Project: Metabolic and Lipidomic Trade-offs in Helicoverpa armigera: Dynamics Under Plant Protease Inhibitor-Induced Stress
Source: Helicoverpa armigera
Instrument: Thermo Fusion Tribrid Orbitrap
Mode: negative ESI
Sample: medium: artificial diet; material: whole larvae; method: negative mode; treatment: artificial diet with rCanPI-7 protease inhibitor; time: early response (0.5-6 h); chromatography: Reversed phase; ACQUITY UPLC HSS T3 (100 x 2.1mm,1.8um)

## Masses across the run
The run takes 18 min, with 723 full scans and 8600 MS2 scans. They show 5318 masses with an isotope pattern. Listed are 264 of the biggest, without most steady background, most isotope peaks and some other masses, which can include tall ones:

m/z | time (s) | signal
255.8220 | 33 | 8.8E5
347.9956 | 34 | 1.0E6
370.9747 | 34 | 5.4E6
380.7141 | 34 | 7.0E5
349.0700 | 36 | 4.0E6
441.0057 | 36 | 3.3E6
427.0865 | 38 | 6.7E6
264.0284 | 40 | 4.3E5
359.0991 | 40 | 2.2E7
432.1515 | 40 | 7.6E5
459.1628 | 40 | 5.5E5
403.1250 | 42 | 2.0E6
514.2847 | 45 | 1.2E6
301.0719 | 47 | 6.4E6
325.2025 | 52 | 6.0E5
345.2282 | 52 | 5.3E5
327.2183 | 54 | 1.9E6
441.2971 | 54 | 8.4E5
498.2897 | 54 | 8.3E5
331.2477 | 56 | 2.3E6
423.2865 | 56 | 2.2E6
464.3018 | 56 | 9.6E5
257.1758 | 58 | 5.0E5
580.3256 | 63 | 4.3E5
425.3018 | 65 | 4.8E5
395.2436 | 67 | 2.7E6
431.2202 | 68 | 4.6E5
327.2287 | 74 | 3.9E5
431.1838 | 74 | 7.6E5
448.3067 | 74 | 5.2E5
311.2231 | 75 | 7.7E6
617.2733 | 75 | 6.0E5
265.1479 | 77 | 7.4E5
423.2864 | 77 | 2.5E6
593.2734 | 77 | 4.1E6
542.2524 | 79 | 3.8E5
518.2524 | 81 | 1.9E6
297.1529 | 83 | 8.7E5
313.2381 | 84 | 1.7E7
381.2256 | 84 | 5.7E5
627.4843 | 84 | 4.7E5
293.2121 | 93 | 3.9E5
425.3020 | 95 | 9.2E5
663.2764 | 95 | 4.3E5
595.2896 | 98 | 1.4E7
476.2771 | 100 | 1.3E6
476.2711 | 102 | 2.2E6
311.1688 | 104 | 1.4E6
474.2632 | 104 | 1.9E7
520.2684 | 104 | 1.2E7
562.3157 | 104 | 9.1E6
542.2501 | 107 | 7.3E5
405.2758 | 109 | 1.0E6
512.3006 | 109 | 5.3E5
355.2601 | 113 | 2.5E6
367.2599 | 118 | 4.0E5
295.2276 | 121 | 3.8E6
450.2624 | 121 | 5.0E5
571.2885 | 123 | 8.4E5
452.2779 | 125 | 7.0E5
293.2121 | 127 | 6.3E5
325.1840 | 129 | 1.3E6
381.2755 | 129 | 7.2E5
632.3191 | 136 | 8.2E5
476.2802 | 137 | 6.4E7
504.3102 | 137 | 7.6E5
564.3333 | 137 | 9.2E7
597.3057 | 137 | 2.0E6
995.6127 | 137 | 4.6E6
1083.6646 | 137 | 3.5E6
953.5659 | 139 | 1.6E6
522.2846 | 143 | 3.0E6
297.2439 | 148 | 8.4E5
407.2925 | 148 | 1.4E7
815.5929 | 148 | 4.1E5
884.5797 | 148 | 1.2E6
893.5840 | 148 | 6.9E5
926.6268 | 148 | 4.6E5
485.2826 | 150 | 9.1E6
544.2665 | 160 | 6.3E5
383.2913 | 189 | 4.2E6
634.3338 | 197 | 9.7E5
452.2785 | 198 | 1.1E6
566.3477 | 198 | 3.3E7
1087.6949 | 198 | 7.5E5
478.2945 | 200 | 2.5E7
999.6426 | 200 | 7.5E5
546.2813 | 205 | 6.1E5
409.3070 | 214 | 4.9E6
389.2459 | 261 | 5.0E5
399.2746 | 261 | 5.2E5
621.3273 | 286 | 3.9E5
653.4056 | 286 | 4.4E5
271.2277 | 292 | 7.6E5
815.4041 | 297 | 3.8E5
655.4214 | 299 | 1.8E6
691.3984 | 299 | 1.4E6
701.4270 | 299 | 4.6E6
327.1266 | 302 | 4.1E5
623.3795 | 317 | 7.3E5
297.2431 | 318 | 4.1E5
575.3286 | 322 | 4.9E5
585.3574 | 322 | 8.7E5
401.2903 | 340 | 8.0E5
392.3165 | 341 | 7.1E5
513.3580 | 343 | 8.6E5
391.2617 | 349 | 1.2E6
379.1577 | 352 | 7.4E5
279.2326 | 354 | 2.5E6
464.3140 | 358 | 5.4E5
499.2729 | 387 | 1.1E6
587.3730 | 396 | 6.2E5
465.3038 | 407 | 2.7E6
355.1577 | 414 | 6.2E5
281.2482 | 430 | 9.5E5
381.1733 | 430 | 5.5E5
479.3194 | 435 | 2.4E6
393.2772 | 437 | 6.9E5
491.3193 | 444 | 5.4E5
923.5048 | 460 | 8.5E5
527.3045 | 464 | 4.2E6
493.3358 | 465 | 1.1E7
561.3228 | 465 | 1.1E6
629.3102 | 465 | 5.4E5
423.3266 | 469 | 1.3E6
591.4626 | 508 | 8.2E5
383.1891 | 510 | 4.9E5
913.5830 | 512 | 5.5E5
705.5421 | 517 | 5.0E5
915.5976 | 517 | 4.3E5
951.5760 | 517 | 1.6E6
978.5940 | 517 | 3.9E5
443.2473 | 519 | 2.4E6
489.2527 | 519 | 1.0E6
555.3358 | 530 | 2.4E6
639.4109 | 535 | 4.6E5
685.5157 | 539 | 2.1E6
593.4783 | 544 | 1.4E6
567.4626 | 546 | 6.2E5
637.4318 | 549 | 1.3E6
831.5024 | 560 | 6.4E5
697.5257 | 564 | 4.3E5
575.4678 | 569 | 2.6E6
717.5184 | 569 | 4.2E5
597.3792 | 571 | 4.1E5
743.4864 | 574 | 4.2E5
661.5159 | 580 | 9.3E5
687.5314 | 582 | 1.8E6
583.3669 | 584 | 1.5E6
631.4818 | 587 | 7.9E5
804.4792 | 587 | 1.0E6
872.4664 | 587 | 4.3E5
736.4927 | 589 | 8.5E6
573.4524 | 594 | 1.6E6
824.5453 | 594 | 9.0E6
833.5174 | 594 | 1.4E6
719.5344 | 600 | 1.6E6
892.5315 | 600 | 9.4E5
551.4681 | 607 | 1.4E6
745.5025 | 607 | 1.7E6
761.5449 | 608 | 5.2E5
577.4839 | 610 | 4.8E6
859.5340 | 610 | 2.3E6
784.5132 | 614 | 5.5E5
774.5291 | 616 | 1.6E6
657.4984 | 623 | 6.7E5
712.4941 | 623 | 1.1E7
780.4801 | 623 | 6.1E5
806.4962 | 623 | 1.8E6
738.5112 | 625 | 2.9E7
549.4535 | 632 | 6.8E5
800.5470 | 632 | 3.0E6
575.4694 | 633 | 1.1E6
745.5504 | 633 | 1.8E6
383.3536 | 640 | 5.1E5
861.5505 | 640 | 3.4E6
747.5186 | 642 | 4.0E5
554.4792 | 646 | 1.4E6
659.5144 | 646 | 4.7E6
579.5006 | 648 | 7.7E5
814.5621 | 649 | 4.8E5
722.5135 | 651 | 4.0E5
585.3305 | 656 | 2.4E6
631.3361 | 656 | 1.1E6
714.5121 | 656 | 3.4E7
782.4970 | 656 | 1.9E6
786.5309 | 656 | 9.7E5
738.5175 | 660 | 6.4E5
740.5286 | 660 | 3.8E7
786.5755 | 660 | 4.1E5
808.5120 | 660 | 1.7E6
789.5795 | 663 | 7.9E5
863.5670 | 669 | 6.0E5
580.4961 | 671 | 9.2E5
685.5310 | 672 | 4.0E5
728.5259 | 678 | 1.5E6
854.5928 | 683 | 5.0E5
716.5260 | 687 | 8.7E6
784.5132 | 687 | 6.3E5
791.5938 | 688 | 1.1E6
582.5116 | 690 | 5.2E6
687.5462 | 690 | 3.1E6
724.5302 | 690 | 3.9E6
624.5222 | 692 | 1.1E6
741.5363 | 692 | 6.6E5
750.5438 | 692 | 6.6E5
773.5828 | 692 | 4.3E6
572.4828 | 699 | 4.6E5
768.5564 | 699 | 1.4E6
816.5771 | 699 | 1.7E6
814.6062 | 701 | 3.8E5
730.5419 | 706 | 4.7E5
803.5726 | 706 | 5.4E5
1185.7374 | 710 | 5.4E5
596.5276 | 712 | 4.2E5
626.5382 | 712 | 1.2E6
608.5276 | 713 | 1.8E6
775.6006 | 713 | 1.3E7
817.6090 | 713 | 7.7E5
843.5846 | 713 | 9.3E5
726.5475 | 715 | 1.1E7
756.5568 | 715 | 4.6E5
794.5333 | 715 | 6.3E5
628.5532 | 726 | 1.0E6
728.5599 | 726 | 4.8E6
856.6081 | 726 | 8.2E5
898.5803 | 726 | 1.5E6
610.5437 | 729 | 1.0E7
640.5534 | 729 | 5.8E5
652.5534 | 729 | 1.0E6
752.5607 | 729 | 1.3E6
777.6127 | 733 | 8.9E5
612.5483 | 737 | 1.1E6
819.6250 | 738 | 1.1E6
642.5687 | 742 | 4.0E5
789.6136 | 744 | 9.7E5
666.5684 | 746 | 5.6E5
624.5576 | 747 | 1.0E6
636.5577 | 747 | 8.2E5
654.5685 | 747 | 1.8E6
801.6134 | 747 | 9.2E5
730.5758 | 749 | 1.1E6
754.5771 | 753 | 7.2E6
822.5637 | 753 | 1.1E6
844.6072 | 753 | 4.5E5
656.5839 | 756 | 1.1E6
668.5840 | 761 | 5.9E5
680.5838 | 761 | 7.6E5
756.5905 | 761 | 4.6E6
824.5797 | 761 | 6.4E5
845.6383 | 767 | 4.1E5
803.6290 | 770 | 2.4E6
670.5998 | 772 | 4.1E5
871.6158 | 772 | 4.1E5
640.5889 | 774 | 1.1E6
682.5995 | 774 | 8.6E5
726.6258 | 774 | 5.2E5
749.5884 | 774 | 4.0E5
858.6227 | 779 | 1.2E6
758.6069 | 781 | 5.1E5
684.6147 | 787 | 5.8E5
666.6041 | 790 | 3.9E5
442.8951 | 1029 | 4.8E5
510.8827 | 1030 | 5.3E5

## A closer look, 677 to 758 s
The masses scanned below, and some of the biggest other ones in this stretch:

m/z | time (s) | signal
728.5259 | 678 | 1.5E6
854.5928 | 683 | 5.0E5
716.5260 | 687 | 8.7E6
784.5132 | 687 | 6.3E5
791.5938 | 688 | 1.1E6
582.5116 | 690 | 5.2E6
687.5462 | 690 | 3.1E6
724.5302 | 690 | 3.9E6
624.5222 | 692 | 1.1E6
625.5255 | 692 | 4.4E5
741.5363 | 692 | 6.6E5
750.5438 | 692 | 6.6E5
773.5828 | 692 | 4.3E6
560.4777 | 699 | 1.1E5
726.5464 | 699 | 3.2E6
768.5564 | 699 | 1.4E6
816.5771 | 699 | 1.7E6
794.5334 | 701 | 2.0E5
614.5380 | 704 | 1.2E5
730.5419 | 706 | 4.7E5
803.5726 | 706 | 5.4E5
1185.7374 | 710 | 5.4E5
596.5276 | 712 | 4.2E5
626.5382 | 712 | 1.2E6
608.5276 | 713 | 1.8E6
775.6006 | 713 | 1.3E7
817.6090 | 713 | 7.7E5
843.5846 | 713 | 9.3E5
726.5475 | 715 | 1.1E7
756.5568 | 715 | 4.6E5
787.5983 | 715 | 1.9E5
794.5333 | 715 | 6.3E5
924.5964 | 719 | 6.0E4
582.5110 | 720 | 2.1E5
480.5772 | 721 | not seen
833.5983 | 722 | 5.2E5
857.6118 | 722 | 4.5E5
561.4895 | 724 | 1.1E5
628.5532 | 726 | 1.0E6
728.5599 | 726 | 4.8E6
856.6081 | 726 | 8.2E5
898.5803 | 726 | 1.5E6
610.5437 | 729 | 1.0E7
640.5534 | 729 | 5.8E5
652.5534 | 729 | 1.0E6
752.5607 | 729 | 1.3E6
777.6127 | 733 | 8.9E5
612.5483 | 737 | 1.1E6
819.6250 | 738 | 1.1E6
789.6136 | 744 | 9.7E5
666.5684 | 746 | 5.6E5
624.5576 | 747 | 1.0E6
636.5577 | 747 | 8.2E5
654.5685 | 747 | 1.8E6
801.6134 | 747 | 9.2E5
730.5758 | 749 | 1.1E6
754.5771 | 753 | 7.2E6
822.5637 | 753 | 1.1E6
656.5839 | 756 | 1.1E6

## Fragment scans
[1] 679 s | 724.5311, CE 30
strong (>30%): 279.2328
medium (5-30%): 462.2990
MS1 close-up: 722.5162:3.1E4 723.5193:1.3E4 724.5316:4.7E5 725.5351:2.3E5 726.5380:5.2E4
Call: Likely formula C41H76NO7P ([M-H]-, ion C41H75NO7P-). Class: Glycerophospholipids.

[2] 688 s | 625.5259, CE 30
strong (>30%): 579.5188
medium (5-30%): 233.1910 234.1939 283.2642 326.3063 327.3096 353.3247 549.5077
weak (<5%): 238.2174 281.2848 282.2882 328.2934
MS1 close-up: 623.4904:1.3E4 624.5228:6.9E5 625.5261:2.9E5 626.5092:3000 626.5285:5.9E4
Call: Mass differences fit CH2O2 to 579.5188. Composition C37H70NO6-; not identified further. The selected precursor is its M+1 isotope peak.

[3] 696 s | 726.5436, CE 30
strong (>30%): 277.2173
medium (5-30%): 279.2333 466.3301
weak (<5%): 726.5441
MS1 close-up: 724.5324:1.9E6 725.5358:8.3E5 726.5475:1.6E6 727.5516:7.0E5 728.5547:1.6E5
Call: Likely the lipid PE O-36:3 (C41H78NO7P, [M-H]-).

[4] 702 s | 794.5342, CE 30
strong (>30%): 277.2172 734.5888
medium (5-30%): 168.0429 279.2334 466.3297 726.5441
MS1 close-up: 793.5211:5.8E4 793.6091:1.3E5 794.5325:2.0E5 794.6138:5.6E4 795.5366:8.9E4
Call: Comes out with scan 3, and together they fit one molecule, C41H78NO7P, as [M-H]- there and [M-H+HCOONa]- here. That would make the ion C42H78NNaO9P-.

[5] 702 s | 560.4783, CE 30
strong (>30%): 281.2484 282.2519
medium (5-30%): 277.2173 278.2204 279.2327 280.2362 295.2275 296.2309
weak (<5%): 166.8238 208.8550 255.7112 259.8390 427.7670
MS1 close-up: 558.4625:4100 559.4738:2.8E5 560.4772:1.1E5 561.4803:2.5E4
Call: Composition C36H63O4-; not identified further. Class: Fatty Acyls. The selected precursor is its M+1 isotope peak.

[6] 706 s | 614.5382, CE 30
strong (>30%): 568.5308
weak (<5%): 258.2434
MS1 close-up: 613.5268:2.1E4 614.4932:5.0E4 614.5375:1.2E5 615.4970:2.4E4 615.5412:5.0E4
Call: Composition C36H72NO6-; not identified further. Class: Sphingolipids.

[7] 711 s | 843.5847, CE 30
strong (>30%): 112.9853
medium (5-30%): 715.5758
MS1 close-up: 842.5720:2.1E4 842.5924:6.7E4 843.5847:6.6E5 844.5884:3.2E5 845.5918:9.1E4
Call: Composition C43H85N2NaO10P-; not identified further. This ion alone may not settle the call.

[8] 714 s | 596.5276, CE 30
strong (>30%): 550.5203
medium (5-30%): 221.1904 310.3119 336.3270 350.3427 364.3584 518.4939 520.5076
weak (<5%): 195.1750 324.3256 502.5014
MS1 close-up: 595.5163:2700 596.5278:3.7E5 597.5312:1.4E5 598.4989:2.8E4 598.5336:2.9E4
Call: Composition C36H70NO5-; not identified further. Class: Sphingolipids.

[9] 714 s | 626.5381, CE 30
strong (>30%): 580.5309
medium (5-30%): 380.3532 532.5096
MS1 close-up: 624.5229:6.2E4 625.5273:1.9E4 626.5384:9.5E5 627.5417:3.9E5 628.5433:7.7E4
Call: Composition C37H72NO6-; not identified further. Class: Organooxygen compounds.

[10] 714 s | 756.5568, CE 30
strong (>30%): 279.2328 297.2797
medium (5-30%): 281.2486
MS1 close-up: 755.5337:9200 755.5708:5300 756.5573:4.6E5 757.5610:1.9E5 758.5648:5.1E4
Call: Level 3: PE 18:2_19:0 | C42H80NO8P | [M-H]-. Double-bond positions are not determined.

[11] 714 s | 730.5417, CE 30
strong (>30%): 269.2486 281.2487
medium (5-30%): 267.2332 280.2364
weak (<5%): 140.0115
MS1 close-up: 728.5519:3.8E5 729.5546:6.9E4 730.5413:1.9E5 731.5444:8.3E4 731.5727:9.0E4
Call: Fragments are those of a phosphatidylethanolamine. Mass fits PE 17:0_18:1, C40H78NO8P, as [M-H]-.

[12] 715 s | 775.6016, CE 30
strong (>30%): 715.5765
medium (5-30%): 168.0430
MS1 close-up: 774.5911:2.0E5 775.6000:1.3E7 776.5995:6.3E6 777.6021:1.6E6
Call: [M+HCOO]- of SM 36:1;O2, C41H83N2O6P.

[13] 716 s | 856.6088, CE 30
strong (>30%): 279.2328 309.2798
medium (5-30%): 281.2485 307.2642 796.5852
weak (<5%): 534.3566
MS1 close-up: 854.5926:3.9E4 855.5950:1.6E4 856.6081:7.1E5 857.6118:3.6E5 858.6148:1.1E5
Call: [M+HCOO]- of PC 18:2_20:1, C46H86NO8P (rule-based lipid annotation).

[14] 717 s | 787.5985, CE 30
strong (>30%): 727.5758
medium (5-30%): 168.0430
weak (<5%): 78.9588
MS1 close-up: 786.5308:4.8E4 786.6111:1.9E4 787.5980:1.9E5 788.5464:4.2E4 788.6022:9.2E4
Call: Lipid: SM 37:2;O2 (C42H83N2O6P, [M+HCOO]-). Sum composition; the individual chains are not resolved.

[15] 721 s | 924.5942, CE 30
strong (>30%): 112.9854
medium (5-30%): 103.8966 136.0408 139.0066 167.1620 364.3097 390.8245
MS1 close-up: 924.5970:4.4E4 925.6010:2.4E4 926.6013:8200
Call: Tentative composition C48H88NNaO12P-. This ion alone may not settle the call.

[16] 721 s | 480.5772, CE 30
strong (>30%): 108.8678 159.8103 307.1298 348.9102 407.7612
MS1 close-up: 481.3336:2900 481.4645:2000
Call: Likely inorganic or metal-containing ion.

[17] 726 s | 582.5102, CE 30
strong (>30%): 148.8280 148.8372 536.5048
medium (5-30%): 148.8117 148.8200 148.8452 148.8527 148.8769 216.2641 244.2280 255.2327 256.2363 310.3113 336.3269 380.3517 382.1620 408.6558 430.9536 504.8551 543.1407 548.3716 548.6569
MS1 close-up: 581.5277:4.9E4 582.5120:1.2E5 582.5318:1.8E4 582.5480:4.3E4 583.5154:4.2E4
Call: Mass differences fit CH2O2 to 536.5048. Composition C35H68NO5-; not identified further.

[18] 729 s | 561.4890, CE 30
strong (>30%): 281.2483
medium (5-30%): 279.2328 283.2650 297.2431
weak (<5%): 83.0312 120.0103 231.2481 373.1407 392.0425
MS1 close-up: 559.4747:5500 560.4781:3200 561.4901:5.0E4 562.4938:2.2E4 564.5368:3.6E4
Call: Composition C36H65O4-; not identified further.

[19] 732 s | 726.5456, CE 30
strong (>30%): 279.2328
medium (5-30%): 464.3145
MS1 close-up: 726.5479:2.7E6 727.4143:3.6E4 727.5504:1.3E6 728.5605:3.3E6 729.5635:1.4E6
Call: Likely formula C41H78NO7P ([M-H]-, ion C41H77NO7P-). Class: Glycerophospholipids.

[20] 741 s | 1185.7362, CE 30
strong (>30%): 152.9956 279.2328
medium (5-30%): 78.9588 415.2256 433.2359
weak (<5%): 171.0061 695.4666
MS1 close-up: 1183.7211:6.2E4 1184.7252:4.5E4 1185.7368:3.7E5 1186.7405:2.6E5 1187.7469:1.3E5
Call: Likely formula C63H112O16P2 ([M-H]-, ion C63H111O16P2-). Class: Glycerophospholipids.
Possible structures for C63H112O16P2 [M-H]- (probability): 0.43 CCCCCC=CCC=CCCCCCCCC(=O)OCC(O)COP(=O)(O)OCC(O)COP(=O)(O)OCC(COC(=O)CCCCCCCC=CCC=CCCCCC)OC(=O)CCCCCCCC=CCC=CCCCCC | 0.15 1,2,2'-trilinoleoyl-,1'-monolysocardiolipin, CCCCCC=CCC=CCCCCCCCC(=O)OCC(COP(=O)(O)OCC(O)COP(=O)(O)OCC(CO)OC(=O)CCCCCCCC=CCC=CCCCCC)OC(=O)CCCCCCCC=CCC=CCCCCC | 0.42 something else

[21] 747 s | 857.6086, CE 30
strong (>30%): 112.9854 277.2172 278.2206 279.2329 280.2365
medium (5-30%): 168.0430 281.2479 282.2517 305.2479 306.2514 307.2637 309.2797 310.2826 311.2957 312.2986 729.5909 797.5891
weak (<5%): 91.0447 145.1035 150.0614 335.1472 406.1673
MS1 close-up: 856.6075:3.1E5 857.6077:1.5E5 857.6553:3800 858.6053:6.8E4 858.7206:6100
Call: Mass differences fit C2H4O2 to 797.5891. Composition C47H87NO10P-; not identified further. Class: Glycerophospholipids. The selected precursor is its M+1 isotope peak.

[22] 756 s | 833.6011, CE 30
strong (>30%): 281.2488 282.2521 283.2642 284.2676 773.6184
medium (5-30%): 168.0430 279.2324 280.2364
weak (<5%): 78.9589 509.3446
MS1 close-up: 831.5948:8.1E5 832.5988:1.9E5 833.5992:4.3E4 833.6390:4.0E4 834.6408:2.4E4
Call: Tentative composition C44H86N2O10P-. This ion alone may not settle the call.

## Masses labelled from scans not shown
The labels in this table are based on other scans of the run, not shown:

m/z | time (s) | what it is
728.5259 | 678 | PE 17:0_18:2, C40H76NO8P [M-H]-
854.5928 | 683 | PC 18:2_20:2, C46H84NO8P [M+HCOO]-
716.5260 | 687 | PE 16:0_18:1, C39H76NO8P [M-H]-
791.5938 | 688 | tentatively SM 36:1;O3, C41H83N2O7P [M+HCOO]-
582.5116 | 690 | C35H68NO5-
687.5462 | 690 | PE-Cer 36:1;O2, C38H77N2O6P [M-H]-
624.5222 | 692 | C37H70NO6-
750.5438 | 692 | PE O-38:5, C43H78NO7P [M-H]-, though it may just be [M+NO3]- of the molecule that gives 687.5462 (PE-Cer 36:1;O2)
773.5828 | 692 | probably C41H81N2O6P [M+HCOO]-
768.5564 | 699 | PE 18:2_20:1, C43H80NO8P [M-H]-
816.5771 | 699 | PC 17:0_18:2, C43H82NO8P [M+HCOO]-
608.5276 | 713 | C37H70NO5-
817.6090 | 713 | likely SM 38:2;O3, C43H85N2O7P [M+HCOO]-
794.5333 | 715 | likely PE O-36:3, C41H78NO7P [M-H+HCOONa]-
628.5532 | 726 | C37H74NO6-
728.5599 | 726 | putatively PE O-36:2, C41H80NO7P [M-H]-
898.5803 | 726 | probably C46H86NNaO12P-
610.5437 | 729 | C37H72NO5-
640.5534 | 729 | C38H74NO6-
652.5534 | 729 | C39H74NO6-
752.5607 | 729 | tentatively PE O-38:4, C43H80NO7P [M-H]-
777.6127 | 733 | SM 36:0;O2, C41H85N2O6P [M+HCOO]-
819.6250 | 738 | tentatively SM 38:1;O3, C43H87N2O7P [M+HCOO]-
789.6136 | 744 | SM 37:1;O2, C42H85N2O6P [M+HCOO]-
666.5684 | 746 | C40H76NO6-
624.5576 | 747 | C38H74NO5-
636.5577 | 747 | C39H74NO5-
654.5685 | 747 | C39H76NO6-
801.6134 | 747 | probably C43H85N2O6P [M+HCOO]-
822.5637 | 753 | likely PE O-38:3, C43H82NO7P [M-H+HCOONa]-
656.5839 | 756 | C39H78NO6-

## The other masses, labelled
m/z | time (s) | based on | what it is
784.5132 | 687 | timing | probably [M-H+HCOONa]- of the molecule that gives 716.5260 (PE 16:0_18:1)
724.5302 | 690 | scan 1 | probably C41H76NO7P [M-H]-
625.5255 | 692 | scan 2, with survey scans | probably an isotope peak of 624.5222
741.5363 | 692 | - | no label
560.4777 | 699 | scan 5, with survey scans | probably an isotope peak of 559.4743
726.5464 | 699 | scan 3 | likely PE O-36:3, C41H78NO7P [M-H]-
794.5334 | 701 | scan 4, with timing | probably [M-H+HCOONa]- of the molecule that gives 726.5464 (likely PE O-36:3)
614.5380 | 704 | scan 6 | C36H72NO6-
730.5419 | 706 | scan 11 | PE 17:0_18:1, C40H78NO8P [M-H]-
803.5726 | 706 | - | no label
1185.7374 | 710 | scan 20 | probably C63H112O16P2 [M-H]-
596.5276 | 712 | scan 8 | C36H70NO5-
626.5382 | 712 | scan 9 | C37H72NO6-
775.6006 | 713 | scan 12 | SM 36:1;O2, C41H83N2O6P [M+HCOO]-
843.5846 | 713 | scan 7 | probably C43H85N2NaO10P-
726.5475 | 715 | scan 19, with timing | probably [M-H]- of the molecule that gives 794.5333 (likely PE O-36:3)
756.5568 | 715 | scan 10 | PE 18:2_19:0, C42H80NO8P [M-H]-
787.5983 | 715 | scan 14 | SM 37:2;O2, C42H83N2O6P [M+HCOO]-
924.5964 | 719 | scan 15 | tentatively C48H88NNaO12P-
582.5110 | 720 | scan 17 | probably C35H68NO5-
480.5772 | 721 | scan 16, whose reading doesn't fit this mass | no label
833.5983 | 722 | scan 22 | tentatively C44H86N2O10P-
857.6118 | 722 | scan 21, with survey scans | probably an isotope peak of 856.6081
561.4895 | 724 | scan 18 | C36H65O4-
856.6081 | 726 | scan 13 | PC 18:2_20:1, C46H86NO8P [M+HCOO]-
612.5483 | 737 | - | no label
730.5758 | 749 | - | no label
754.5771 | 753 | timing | probably [M-H]- of the molecule that gives 822.5637 (likely PE O-38:3)

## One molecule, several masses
- At 687 s, 2 masses probably come from one molecule, PE 16:0_18:1 (C39H76NO8P): 716.5260 [M-H]- and 784.5132 [M-H+HCOONa]-.
- At 699 s, 2 masses probably come from one molecule, likely PE O-36:3 (C41H78NO7P): 726.5464 [M-H]- and 794.5334 [M-H+HCOONa]-.
- At 715 s, 2 masses probably come from one molecule, likely PE O-36:3 (C41H78NO7P): 794.5333 [M-H+HCOONa]- and 726.5475 [M-H]-.
- At 753 s, 2 masses probably come from one molecule, likely PE O-38:3 (C43H82NO7P): 822.5637 [M-H+HCOONa]- and 754.5771 [M-H]-.